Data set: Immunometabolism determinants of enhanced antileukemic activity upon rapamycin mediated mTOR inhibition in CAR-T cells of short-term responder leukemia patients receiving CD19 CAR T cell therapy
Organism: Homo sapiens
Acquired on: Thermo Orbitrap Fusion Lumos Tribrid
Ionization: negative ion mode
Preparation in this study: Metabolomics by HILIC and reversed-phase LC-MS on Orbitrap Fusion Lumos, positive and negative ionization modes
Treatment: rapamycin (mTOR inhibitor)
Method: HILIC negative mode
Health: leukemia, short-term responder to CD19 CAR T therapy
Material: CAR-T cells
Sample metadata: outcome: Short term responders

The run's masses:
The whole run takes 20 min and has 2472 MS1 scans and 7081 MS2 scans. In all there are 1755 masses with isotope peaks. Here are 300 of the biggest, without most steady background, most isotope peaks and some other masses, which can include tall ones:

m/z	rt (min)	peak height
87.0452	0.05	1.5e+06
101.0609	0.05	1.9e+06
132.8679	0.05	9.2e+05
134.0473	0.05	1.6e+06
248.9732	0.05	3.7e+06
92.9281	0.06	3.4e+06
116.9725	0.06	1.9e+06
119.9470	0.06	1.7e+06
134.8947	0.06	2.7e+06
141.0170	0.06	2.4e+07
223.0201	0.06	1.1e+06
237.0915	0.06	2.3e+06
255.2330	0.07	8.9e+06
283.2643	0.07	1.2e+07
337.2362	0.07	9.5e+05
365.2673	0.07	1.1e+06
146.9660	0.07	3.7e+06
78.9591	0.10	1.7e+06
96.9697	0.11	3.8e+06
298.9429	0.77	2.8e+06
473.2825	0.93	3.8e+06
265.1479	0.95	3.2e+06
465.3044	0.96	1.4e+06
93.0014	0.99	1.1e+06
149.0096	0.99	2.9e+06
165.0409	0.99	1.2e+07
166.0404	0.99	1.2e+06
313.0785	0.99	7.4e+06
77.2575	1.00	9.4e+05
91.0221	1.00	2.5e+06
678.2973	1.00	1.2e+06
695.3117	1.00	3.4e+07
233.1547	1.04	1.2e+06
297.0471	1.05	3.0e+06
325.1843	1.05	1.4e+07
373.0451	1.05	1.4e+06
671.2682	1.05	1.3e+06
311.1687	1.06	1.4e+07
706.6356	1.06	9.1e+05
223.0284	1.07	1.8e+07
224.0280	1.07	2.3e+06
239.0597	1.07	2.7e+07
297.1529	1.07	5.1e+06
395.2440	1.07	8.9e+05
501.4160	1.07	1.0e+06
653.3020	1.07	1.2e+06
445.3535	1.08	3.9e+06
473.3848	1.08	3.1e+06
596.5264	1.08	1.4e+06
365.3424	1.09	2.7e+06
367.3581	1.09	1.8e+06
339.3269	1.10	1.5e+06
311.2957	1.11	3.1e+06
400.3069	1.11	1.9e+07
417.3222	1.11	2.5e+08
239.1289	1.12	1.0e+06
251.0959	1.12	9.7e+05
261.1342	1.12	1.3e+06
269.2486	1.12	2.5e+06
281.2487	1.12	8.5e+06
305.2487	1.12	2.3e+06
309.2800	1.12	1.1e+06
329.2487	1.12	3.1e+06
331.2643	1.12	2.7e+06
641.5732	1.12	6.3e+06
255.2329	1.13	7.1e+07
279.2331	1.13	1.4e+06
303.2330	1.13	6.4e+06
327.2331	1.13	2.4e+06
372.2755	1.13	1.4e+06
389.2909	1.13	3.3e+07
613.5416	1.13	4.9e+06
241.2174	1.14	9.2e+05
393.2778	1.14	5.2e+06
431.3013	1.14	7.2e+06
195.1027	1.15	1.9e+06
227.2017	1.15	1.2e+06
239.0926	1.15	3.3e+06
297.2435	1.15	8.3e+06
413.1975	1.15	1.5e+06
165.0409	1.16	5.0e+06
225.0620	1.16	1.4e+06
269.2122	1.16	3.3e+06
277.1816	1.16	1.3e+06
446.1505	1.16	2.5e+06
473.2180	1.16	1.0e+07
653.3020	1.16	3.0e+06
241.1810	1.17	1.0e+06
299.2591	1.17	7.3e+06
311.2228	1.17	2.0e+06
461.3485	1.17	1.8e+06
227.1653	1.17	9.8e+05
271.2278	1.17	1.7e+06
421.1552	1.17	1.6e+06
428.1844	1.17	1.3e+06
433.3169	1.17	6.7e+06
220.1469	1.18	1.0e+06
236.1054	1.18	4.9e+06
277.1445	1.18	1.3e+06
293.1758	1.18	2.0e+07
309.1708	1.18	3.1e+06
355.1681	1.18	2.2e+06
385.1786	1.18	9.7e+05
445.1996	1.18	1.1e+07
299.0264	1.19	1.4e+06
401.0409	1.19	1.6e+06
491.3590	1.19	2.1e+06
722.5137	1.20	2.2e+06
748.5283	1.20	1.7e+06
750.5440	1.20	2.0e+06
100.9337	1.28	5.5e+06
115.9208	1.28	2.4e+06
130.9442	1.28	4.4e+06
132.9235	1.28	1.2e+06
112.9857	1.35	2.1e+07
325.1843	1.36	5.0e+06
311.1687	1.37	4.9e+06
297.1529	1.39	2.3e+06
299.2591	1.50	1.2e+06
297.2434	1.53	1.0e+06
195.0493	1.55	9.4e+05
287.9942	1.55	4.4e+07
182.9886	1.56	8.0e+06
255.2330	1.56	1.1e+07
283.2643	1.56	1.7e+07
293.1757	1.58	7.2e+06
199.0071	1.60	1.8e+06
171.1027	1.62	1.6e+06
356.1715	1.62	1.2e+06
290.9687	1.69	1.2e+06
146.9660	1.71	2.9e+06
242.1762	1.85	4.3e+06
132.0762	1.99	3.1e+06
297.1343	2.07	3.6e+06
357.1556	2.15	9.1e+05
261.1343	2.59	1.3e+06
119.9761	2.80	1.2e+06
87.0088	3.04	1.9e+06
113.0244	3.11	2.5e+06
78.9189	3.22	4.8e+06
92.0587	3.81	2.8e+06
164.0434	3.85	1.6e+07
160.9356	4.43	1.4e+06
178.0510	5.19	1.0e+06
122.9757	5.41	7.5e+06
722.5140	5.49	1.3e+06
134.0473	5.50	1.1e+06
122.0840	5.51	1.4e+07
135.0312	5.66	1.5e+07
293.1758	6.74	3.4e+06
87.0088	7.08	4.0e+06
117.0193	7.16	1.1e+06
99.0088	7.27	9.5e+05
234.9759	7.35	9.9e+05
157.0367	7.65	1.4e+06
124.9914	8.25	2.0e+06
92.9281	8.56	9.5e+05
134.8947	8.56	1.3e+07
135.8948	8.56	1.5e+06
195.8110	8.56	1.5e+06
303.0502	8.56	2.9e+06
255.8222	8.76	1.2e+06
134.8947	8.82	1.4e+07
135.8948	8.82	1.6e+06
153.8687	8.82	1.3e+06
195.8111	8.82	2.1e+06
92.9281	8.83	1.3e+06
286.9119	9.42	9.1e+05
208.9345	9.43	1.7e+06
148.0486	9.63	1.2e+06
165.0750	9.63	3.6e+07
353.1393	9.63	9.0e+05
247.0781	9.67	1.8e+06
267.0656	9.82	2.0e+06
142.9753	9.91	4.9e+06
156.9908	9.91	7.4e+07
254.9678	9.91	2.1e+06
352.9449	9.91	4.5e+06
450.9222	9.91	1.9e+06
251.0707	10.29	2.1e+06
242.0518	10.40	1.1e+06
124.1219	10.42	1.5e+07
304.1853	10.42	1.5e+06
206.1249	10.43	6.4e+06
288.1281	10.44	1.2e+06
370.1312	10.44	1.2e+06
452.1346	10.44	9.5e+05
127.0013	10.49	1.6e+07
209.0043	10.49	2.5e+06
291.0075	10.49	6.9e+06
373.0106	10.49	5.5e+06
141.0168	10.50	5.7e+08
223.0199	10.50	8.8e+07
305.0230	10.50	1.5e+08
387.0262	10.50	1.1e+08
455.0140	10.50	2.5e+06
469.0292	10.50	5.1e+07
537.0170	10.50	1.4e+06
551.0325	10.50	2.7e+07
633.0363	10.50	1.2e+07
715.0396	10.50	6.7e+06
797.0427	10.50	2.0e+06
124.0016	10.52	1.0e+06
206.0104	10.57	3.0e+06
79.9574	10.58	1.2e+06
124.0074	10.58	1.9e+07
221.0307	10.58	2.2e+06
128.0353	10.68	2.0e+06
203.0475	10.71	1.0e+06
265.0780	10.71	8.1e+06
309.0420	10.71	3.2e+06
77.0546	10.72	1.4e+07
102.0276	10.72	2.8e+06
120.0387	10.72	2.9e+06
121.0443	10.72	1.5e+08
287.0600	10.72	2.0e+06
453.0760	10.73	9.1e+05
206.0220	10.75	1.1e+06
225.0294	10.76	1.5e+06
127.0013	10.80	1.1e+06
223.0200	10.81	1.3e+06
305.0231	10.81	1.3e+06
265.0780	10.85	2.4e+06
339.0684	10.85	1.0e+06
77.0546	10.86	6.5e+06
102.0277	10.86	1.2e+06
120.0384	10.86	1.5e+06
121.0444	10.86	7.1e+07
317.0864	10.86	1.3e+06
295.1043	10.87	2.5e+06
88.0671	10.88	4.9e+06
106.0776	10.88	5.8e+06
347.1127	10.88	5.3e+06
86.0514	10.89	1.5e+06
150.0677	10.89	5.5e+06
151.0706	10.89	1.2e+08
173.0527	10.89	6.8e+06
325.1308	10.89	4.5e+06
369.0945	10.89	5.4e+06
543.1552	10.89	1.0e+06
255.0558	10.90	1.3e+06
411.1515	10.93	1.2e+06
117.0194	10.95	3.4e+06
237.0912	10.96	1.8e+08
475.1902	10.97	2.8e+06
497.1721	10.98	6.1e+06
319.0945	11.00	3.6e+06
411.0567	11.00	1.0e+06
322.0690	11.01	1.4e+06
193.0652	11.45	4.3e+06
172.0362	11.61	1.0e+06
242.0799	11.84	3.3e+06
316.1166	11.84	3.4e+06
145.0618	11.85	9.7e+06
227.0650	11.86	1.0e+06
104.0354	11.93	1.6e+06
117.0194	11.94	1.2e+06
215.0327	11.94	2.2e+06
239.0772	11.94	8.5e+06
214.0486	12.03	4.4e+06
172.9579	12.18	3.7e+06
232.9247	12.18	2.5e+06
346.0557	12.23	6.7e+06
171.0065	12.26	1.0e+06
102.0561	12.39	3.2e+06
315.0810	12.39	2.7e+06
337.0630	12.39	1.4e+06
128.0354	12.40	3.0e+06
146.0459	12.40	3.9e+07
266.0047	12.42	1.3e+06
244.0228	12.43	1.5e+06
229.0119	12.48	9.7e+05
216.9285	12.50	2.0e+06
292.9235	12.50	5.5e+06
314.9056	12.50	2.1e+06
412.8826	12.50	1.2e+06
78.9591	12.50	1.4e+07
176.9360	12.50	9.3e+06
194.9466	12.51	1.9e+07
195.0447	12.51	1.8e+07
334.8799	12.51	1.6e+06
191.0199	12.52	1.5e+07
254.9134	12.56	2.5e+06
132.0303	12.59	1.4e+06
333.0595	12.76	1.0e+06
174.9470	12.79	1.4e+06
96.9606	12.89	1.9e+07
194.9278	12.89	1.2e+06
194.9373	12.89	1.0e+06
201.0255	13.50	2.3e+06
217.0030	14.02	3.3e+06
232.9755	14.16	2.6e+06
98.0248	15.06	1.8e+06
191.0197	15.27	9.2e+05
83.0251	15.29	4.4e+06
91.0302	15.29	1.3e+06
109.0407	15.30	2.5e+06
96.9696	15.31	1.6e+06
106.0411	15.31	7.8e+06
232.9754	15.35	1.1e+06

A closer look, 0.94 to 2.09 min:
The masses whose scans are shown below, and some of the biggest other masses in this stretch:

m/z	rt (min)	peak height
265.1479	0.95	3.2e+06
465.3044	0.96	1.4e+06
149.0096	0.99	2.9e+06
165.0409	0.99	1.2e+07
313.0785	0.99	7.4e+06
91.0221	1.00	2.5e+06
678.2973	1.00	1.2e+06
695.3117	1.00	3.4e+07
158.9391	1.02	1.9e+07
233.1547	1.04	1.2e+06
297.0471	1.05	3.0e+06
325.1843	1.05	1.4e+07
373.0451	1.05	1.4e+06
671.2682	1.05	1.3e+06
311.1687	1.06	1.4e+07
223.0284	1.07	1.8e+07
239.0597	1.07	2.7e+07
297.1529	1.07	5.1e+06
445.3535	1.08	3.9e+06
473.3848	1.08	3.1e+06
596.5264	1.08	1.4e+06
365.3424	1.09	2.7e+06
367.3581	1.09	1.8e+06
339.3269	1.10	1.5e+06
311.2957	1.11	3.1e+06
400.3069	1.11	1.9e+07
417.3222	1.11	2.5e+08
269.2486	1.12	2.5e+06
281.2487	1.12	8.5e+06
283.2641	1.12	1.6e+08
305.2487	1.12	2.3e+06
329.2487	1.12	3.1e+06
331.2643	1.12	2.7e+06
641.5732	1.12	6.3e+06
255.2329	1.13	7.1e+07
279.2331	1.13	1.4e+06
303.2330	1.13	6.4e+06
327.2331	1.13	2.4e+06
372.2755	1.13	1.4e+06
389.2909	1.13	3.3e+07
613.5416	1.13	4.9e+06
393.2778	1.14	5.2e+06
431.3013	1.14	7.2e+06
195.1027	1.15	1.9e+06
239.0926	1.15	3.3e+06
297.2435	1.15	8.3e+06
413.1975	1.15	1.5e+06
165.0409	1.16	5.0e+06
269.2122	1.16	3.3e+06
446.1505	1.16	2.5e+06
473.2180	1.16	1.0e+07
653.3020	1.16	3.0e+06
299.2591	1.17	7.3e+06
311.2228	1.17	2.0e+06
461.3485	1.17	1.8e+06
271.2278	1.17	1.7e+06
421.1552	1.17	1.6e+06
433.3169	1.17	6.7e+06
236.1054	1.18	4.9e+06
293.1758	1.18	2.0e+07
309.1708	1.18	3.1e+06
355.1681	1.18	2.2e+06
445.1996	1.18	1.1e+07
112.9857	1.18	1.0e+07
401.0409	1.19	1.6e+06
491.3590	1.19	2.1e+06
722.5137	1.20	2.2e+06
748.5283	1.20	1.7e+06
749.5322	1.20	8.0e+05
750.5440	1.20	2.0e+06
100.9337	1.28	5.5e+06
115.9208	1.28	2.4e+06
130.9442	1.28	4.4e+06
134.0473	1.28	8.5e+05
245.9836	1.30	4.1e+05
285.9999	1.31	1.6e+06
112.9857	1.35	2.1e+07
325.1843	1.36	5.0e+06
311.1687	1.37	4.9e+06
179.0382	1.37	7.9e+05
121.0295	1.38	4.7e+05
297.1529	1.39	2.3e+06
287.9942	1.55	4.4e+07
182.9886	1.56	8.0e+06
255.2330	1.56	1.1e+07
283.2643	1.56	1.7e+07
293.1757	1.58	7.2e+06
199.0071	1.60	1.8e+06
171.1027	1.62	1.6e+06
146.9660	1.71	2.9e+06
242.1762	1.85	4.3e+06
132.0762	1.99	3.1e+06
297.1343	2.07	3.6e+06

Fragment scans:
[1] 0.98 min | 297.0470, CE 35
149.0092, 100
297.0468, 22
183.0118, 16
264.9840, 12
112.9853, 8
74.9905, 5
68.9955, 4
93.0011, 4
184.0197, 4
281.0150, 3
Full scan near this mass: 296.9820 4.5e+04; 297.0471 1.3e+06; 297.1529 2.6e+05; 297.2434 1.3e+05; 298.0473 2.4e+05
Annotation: Tentative formulas, best first: C10H17O6S2-, score 0.70. The first would be C10H18O6S2 as [M-H]-. Assuming C10H17O6S2-: fragments: 183.0118 C8H7O3S-, 74.9905 C2H3OS-. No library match.

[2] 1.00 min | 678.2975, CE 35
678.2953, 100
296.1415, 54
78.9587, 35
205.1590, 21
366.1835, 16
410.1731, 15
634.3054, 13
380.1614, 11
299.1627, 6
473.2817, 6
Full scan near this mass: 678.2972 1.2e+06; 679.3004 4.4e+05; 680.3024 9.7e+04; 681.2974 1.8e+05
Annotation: Precursor loses CO2 to 634.3054. Tentative formulas, best first: C34H50NO9P2-, score 0.70. The first would be C34H51NO9P2 as [M-H]-. Assuming C34H50NO9P2-: fragment formulas: 634.3054 C33H50NO7P2-, 473.2817 C28H42O4P-, 410.1731 C20H29NO6P-, 380.1614 C19H27NO5P-, 366.1835 C19H29NO4P-, 299.1627 C12H28O6P-, 296.1415 C15H23NO3P-, 205.1590 C14H21O-, 78.9587 O3P-. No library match.

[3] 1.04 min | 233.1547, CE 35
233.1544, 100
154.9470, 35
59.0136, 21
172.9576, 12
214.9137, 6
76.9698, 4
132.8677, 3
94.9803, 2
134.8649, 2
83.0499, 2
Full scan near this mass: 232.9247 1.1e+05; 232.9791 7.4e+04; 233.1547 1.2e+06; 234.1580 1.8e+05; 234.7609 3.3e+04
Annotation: Tentative composition C15H21O2-. Another ion of the same compound would help confirm this.

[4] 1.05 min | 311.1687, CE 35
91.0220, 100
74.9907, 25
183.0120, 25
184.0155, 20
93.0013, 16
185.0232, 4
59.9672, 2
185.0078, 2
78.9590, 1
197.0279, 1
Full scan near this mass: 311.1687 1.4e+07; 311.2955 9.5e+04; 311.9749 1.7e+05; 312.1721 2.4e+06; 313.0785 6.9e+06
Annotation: Tentative composition C17H27O3S-. Estimated probability 0.72.
Peak assignments:
183.0120 C8H7O3S-
93.0013 C2H5O2S-
91.0220 C3H7OS-
74.9907 C2H3OS-

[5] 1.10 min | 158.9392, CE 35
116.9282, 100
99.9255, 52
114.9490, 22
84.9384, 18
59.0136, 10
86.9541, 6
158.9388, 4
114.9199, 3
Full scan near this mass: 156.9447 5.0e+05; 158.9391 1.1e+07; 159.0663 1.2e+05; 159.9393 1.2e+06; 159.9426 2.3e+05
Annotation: Likely inorganic or metal-containing ion. Estimated probability 0.80.

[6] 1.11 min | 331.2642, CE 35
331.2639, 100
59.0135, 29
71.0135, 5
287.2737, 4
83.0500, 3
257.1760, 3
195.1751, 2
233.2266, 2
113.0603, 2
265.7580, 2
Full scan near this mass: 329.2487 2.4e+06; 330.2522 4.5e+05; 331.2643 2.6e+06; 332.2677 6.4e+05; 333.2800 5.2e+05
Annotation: Tentatively the lipid FA 22:4 (C22H36O2, [M-H]-). Estimated probability 0.55.
Peak assignments:
331.2639 precursor
287.2737 C21H35- loss of CO2
233.2266 C17H29- loss of C5H6O2
195.1751 C13H23O-
113.0603 C6H9O2-
83.0500 C5H7O-
71.0135 C3H3O2-
59.0135 C2H3O2-

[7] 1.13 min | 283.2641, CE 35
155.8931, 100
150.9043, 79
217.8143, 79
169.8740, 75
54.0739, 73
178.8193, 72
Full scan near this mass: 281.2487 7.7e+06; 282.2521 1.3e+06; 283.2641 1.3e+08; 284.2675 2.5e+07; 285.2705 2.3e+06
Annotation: Tentative composition C18H35O2-. Much of the strong signal is not assigned to this ion.

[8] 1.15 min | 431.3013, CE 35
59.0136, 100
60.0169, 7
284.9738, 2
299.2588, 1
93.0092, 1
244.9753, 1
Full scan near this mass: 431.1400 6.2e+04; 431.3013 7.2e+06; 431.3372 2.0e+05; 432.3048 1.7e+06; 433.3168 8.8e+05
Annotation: Tentative composition C23H43O7-. Estimated probability 0.85.
Peak assignments:
59.0136 C2H3O2-

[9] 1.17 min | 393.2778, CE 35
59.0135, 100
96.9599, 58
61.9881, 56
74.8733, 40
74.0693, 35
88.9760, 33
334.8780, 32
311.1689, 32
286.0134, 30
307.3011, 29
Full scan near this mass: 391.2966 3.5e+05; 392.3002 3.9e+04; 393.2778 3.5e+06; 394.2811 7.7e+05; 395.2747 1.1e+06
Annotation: Tentative composition C21H42ClO4-.

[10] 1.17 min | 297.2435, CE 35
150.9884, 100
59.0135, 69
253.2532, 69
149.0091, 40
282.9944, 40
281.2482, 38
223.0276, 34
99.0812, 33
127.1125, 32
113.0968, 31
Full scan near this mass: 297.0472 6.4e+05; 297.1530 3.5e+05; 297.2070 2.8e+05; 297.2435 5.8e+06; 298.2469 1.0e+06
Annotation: Ion C18H33O3-, likely [M-H]- of C18H34O3; structure open. Estimated probability 0.77.
Peak assignments:
253.2532 C17H33O- loss of CO2
127.1125 C8H15O-
113.0968 C7H13O-
99.0812 C6H11O-
59.0135 C2H3O2-

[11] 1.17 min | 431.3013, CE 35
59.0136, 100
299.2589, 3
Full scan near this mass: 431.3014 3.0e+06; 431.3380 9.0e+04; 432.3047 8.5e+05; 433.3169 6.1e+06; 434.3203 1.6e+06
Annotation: Tentative composition C23H43O7-. Estimated probability 0.85.
Peak assignments:
59.0136 C2H3O2-

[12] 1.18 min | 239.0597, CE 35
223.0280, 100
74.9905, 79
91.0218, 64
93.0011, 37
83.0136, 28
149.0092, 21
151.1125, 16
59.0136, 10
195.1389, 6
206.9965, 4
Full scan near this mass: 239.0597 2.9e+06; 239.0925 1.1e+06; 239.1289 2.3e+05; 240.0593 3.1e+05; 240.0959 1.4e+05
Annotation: Precursor loses C6H10O4 to 93.0011. Tentative formulas, best first: C8H15O6S-, score 0.90. The first would be C8H16O6S as [M-H]-. Assuming C8H15O6S-: peaks explained: 223.0280 C7H11O6S-, 149.0092 C4H5O6-, 93.0011 C2H5O2S-, 91.0218 C3H7OS-, 83.0136 C4H3O2-, 74.9905 C2H3OS-, 59.0136 C2H3O2-. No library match.

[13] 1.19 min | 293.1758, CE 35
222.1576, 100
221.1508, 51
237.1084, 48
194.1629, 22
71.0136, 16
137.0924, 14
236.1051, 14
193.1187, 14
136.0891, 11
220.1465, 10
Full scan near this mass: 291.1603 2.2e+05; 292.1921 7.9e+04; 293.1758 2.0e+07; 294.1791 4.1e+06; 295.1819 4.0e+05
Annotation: Tentative composition C17H25O4-. Much of the strong signal is not assigned to this ion.

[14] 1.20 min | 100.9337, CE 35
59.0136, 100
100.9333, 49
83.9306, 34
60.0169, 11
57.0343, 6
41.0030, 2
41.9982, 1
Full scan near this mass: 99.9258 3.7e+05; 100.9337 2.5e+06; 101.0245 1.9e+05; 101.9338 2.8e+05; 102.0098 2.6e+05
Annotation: No confident formula. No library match.

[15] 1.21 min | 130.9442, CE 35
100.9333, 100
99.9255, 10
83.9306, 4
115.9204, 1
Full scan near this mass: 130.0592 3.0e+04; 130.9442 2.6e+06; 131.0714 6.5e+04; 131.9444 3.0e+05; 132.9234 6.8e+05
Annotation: Likely inorganic or metal-containing ion. Estimated probability 0.80.

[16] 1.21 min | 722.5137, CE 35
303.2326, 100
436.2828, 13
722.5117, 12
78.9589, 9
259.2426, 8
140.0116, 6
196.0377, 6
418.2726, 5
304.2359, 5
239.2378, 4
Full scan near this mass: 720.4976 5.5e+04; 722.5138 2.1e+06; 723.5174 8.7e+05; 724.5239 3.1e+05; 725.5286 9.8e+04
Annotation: Ion C41H73NO7P-, likely [M-H]- of C41H74NO7P; structure open. Estimated probability 1.00. Likely class: Glycerophospholipids.
Peak assignments:
722.5117 precursor
436.2828 C21H43NO6P-
418.2726 C21H41NO5P-
303.2326 C20H31O2-
259.2426 C19H31-
239.2378 C16H31O-
196.0377 C5H11NO5P-
140.0116 C2H7NO4P-
78.9589 O3P-

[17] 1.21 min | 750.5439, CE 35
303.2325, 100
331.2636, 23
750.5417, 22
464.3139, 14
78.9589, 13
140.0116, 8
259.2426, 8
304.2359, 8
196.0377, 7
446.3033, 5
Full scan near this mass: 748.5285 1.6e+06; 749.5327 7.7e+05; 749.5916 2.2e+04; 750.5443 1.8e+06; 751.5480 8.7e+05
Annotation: Ion C43H77NO7P-, likely [M-H]- of C43H78NO7P; structure open. Estimated probability 0.97. Likely class: Glycerophospholipids.
Peak assignments:
750.5417 precursor
464.3139 C23H47NO6P-
446.3033 C23H45NO5P-
331.2636 C22H35O2-
303.2325 C20H31O2-
259.2426 C19H31-
196.0377 C5H11NO5P-
140.0116 C2H7NO4P-
78.9589 O3P-

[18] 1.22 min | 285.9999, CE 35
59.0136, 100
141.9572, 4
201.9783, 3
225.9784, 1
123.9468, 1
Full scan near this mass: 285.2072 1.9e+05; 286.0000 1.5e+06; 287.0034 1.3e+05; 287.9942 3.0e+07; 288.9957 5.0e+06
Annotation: Small ions: 59.0136 C2H3O2-. Tentative formulas, best first: C5H10N3O7P2-, score 0.09. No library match.

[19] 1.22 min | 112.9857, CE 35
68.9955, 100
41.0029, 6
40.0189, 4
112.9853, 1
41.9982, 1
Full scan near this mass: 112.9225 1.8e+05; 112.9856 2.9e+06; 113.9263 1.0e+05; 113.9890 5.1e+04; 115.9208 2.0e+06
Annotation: [M-H]- of C2HF3O2, probably Trifluoroacetic acid, O=C(O)C(F)(F)F. Estimated probability 0.82. Likely class: Carboxylic acids and derivatives.
Peak assignments:
112.9853 precursor
68.9955 CF3- loss of CO2
Ranked candidates for C2HF3O2 [M-H]-:
Trifluoroacetic acid, O=C(O)C(F)(F)F, p=82%
none of these, p=18%

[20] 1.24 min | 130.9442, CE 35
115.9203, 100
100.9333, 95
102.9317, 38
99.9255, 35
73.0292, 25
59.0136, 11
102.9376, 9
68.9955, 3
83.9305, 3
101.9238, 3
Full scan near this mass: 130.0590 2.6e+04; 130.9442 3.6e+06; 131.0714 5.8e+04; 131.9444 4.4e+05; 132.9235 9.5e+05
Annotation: Likely inorganic or metal-containing ion. Estimated probability 0.80.

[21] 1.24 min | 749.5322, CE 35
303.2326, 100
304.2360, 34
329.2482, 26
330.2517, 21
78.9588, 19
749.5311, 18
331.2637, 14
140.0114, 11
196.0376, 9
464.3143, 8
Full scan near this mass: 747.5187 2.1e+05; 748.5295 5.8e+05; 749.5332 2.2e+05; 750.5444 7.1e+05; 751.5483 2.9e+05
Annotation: [M-H]- of PE O-38:6, C43H76NO7P. What was isolated is the M+1 isotope of that ion. Estimated probability 0.91.

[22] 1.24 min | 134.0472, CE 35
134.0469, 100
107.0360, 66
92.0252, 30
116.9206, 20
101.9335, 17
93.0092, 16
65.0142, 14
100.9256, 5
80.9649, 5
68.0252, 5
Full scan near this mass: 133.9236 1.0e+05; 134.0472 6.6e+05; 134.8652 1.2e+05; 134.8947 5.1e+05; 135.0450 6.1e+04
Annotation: [M-H]- of C5H5N5, probably Adenine, Nc1nc[nH]c2ncnc1-2. Estimated probability 0.88.
Peak assignments:
134.0469 precursor
107.0360 C4H3N4- loss of HCN
92.0252 C4H2N3- loss of CH2N2
65.0142 C3HN2- loss of C2H3N3
Ranked candidates for C5H5N5 [M-H]-:
Adenine, Nc1nc[nH]c2ncnc1-2, p=88%
none of these, p=12%

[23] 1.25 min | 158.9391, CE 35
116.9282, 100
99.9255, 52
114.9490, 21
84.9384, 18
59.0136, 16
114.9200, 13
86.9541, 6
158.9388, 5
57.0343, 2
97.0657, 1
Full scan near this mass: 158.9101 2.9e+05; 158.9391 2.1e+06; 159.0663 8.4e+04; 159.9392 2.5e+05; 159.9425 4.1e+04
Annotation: Likely inorganic or metal-containing ion. Estimated probability 0.80.

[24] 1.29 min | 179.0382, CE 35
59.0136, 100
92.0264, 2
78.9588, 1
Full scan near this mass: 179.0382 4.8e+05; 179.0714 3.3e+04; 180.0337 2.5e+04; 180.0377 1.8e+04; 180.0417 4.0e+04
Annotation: Ion C6H11O4S-, likely [M-H]- of C6H12O4S; structure open. Estimated probability 0.76.
Peak assignments:
59.0136 C2H3O2-

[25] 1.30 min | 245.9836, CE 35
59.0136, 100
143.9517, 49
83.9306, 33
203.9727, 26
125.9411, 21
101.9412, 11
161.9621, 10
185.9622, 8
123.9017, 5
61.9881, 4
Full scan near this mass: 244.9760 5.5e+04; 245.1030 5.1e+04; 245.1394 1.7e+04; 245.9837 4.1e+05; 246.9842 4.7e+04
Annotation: Likely inorganic or metal-containing ion. Estimated probability 0.80.

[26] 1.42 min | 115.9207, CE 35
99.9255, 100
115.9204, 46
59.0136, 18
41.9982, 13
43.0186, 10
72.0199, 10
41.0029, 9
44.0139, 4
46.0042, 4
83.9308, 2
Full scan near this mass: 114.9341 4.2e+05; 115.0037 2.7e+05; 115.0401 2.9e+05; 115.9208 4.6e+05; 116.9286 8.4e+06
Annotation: No confident formula. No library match.

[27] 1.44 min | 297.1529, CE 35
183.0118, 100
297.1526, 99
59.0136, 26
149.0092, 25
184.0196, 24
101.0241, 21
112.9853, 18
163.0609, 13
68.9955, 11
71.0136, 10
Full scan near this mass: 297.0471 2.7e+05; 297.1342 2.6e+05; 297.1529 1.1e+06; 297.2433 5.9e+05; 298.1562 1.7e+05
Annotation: Ion C16H25O3S-, likely [M-H]- of C16H26O3S; structure open. Estimated probability 0.81. The spectrum may be mixed.
Peak assignments:
297.1526 precursor
184.0196 C8H8O3S-•
183.0118 C8H7O3S-
101.0241 C4H5O3-
71.0136 C3H3O2-
59.0136 C2H3O2-
Ranked candidates for C16H26O3S [M-H]-:
4-decylbenzenesulfonic acid, CCCCCCCCCCc1ccc(S(=O)(=O)O)cc1, p=35%
4-decan-3-ylbenzenesulfonic acid, CCCCCCCC(CC)c1ccc(S(=O)(=O)O)cc1, p=3%
none of these, p=62%

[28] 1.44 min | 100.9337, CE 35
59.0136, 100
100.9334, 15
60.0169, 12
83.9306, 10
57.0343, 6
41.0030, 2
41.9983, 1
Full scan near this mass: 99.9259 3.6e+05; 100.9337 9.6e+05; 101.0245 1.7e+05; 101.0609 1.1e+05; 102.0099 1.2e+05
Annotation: No confident formula. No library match.

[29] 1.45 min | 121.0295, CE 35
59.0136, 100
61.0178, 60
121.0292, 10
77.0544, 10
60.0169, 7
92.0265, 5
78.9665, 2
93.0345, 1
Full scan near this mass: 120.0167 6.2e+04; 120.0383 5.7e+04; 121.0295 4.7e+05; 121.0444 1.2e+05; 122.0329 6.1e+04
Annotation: Ion C7H5O2-, likely [M-H]- of C7H6O2; structure open.

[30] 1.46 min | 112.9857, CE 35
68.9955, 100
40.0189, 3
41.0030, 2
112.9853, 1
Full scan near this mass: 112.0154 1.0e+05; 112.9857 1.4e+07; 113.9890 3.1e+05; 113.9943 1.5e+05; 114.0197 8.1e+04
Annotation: [M-H]- of C2HF3O2, probably Trifluoroacetic acid, O=C(O)C(F)(F)F. Estimated probability 0.82. Likely class: Carboxylic acids and derivatives.
Peak assignments:
112.9853 precursor
68.9955 CF3- loss of CO2
Ranked candidates for C2HF3O2 [M-H]-:
Trifluoroacetic acid, O=C(O)C(F)(F)F, p=82%
none of these, p=18%

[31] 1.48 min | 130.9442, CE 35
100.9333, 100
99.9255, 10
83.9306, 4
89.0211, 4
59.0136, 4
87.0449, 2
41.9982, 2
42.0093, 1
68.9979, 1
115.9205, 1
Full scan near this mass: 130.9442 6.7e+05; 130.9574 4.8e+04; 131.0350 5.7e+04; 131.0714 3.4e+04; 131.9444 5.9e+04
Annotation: Likely inorganic or metal-containing ion. Estimated probability 0.80.

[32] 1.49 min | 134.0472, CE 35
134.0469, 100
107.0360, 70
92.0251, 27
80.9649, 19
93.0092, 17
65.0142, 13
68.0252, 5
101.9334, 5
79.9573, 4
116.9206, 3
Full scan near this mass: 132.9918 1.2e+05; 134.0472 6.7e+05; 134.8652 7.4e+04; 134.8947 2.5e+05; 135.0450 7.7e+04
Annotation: [M-H]- of C5H5N5, probably Adenine, Nc1nc[nH]c2ncnc1-2. Estimated probability 0.89.
Peak assignments:
134.0469 precursor
107.0360 C4H3N4- loss of HCN
92.0251 C4H2N3- loss of CH2N2
65.0142 C3HN2- loss of C2H3N3
Ranked candidates for C5H5N5 [M-H]-:
Adenine, Nc1nc[nH]c2ncnc1-2, p=89%
none of these, p=11%

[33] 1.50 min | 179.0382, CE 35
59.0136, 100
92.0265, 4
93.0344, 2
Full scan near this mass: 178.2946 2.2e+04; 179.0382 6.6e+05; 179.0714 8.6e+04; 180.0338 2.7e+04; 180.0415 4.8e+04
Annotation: Ion C6H11O4S-, likely [M-H]- of C6H12O4S; structure open. A better scan would help confirm this. Estimated probability 0.83.
Peak assignments:
59.0136 C2H3O2-

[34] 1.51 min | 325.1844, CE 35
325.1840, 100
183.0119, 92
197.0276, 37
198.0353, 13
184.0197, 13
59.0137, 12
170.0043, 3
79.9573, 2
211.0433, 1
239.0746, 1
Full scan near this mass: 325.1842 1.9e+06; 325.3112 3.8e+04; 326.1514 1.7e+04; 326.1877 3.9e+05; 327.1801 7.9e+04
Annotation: Tentatively 4-dodecan-6-ylbenzenesulfonic acid, CCCCCCC(CCCCC)c1ccc(S(=O)(=O)O)cc1 or a related isomer (C18H30O3S, [M-H]-). Estimated probability 0.52. Likely class: Benzene and substituted derivatives.
Peak assignments:
325.1840 precursor
198.0353 C9H10O3S-•
197.0276 C9H9O3S-
184.0197 C8H8O3S-•
183.0119 C8H7O3S-
59.0137 C2H3O2-

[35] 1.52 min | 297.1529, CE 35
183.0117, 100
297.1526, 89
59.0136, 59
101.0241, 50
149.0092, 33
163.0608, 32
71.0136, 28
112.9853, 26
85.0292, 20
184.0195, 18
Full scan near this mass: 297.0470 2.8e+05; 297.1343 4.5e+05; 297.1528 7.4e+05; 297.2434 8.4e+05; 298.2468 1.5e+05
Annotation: Ion C16H25O3S-, likely [M-H]- of C16H26O3S; structure open. A better scan would help confirm this. Estimated probability 0.92. The spectrum may be mixed.
Peak assignments:
297.1526 precursor
184.0195 C8H8O3S-•
183.0117 C8H7O3S-
101.0241 C4H5O3-
85.0292 C4H5O2-
71.0136 C3H3O2-
59.0136 C2H3O2-
Ranked candidates for C16H26O3S [M-H]-:
4-decan-3-ylbenzenesulfonic acid, CCCCCCCC(CC)c1ccc(S(=O)(=O)O)cc1, p=8%
4-decan-2-ylbenzenesulfonic acid, CCCCCCCCC(C)c1ccc(S(=O)(=O)O)cc1, p=6%
none of these, p=86%

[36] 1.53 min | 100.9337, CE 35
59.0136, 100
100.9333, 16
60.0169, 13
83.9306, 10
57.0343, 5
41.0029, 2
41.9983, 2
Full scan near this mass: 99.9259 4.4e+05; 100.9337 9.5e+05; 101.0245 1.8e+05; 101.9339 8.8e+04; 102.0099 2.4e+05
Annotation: No confident formula. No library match.

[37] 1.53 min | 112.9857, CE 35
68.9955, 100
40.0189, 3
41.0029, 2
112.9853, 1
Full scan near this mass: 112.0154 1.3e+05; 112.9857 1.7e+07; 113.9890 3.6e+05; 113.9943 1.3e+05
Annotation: [M-H]- of C2HF3O2, probably Trifluoroacetic acid, O=C(O)C(F)(F)F. Estimated probability 0.82.
Peak assignments:
112.9853 precursor
68.9955 CF3- loss of CO2
Ranked candidates for C2HF3O2 [M-H]-:
Trifluoroacetic acid, O=C(O)C(F)(F)F, p=82%
none of these, p=18%

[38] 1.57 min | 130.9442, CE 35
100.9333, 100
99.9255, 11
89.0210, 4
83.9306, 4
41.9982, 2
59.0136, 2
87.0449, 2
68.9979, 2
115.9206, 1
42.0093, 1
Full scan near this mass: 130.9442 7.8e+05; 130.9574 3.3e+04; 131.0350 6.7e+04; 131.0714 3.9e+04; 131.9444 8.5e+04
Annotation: Likely inorganic or metal-containing ion. Estimated probability 0.80.

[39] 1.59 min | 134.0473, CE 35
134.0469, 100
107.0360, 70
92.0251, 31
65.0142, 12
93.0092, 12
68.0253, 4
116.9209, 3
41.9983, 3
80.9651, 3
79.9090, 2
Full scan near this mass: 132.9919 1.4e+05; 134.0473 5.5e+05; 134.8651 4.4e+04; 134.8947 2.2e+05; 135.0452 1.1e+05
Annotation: [M-H]- of C5H5N5, probably Adenine, Nc1nc[nH]c2ncnc1-2. Estimated probability 0.88.
Peak assignments:
134.0469 precursor
107.0360 C4H3N4- loss of HCN
92.0251 C4H2N3- loss of CH2N2
65.0142 C3HN2- loss of C2H3N3
Ranked candidates for C5H5N5 [M-H]-:
Adenine, Nc1nc[nH]c2ncnc1-2, p=88%
none of these, p=12%

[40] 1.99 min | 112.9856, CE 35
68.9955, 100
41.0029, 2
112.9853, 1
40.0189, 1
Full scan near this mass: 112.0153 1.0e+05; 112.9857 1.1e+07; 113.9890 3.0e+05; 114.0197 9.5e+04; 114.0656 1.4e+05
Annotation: The ion is C2F3O2-. Possibly formed in the source. Estimated probability 1.00.
Peak assignments:
112.9853 precursor
68.9955 CF3- loss of CO2

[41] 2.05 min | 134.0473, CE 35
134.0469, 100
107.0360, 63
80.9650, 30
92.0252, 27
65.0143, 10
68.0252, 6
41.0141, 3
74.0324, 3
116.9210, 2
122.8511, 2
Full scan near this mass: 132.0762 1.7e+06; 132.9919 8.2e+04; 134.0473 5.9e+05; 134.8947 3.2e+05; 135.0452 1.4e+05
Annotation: [M-H]- of C5H5N5; best candidate, uncertain: Adenine, Nc1nc[nH]c2ncnc1-2. Estimated probability 0.51.
Peak assignments:
134.0469 precursor
107.0360 C4H3N4- loss of HCN
92.0252 C4H2N3- loss of CH2N2
65.0143 C3HN2- loss of C2H3N3
Ranked candidates for C5H5N5 [M-H]-:
Adenine, Nc1nc[nH]c2ncnc1-2, p=51%
none of these, p=49%

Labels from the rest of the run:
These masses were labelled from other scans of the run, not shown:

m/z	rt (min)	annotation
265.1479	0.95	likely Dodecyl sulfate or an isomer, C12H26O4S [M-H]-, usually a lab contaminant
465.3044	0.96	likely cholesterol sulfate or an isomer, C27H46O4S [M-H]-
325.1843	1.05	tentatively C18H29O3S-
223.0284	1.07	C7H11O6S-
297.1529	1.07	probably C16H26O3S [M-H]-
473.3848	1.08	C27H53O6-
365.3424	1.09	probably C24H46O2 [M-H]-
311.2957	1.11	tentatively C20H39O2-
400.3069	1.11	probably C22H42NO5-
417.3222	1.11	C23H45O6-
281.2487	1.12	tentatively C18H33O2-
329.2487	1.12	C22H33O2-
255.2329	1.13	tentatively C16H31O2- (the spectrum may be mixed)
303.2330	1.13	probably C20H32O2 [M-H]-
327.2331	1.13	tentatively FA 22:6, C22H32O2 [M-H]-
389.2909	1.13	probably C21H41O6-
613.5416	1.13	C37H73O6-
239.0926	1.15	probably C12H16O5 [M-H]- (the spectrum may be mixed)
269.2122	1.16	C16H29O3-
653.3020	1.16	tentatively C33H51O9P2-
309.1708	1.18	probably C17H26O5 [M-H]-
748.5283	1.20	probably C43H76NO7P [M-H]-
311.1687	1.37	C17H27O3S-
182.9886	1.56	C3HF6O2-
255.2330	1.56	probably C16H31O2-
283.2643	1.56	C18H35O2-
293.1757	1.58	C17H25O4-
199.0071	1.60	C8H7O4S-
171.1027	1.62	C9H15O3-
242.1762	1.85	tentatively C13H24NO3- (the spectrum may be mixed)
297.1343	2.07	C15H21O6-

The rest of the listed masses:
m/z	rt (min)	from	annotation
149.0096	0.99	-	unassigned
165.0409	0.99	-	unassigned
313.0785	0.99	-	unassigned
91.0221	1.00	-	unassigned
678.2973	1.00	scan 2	unassigned
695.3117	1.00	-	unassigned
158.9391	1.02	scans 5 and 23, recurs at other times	probably an inorganic or metal-containing ion (perhaps background, or a peak's tail)
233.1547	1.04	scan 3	tentatively C15H21O2-
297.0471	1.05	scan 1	unassigned
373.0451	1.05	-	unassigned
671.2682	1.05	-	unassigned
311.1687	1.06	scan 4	tentatively C17H27O3S-
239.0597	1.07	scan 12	unassigned
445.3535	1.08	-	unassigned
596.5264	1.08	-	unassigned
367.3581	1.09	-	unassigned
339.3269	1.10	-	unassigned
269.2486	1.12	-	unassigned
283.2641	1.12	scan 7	tentatively C18H35O2- (the spectrum may be mixed)
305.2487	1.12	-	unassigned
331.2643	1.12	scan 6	tentatively FA 22:4, C22H36O2 [M-H]-
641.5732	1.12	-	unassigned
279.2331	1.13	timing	probably [M-H-H2O]- of the molecule that gives 297.2435 (C18H34O3)
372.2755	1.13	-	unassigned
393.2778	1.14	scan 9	tentatively C21H42ClO4-
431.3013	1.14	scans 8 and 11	tentatively C23H43O7-
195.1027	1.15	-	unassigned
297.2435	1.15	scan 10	probably C18H34O3 [M-H]-
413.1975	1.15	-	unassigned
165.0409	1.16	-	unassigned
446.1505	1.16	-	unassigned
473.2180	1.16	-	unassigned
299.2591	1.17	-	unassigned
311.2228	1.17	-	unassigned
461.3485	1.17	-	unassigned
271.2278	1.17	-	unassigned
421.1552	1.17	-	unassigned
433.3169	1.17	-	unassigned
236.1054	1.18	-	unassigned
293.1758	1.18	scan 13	tentatively C17H25O4- (the spectrum may be mixed)
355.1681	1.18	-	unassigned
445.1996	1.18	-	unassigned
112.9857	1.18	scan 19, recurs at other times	likely Trifluoroacetic acid, C2HF3O2 [M-H]-, usually a lab contaminant (perhaps background, or a peak's tail)
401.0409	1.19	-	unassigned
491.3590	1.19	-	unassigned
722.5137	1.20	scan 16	probably C41H74NO7P [M-H]-
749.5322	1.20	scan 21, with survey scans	probably an isotope peak of 748.5283
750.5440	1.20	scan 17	probably C43H78NO7P [M-H]-
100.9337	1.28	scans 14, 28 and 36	unassigned
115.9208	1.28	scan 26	unassigned
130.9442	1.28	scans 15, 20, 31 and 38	probably an inorganic or metal-containing ion
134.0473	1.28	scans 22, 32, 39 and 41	likely Adenine, C5H5N5 [M-H]-
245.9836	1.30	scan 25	probably an inorganic or metal-containing ion
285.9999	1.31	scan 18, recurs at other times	unassigned (perhaps background, or a peak's tail)
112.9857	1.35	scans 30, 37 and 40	likely Trifluoroacetic acid, C2HF3O2 [M-H]-, usually a lab contaminant
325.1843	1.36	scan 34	tentatively 4-dodecan-6-ylbenzenesulfonic acid or an isomer, C18H30O3S [M-H]-, usually a lab contaminant
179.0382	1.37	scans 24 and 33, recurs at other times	probably C6H12O4S [M-H]- (perhaps background, or a peak's tail)
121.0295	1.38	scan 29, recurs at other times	probably C7H6O2 [M-H]- (perhaps background, or a peak's tail)
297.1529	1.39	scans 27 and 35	probably C16H26O3S [M-H]- (the spectrum may be mixed)
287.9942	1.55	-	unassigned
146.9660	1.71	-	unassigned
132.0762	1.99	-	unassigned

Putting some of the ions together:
- At 1.15 min, 2 masses probably come from one molecule, C18H34O3: 297.2435 [M-H]- and 279.2331 [M-H-H2O]-.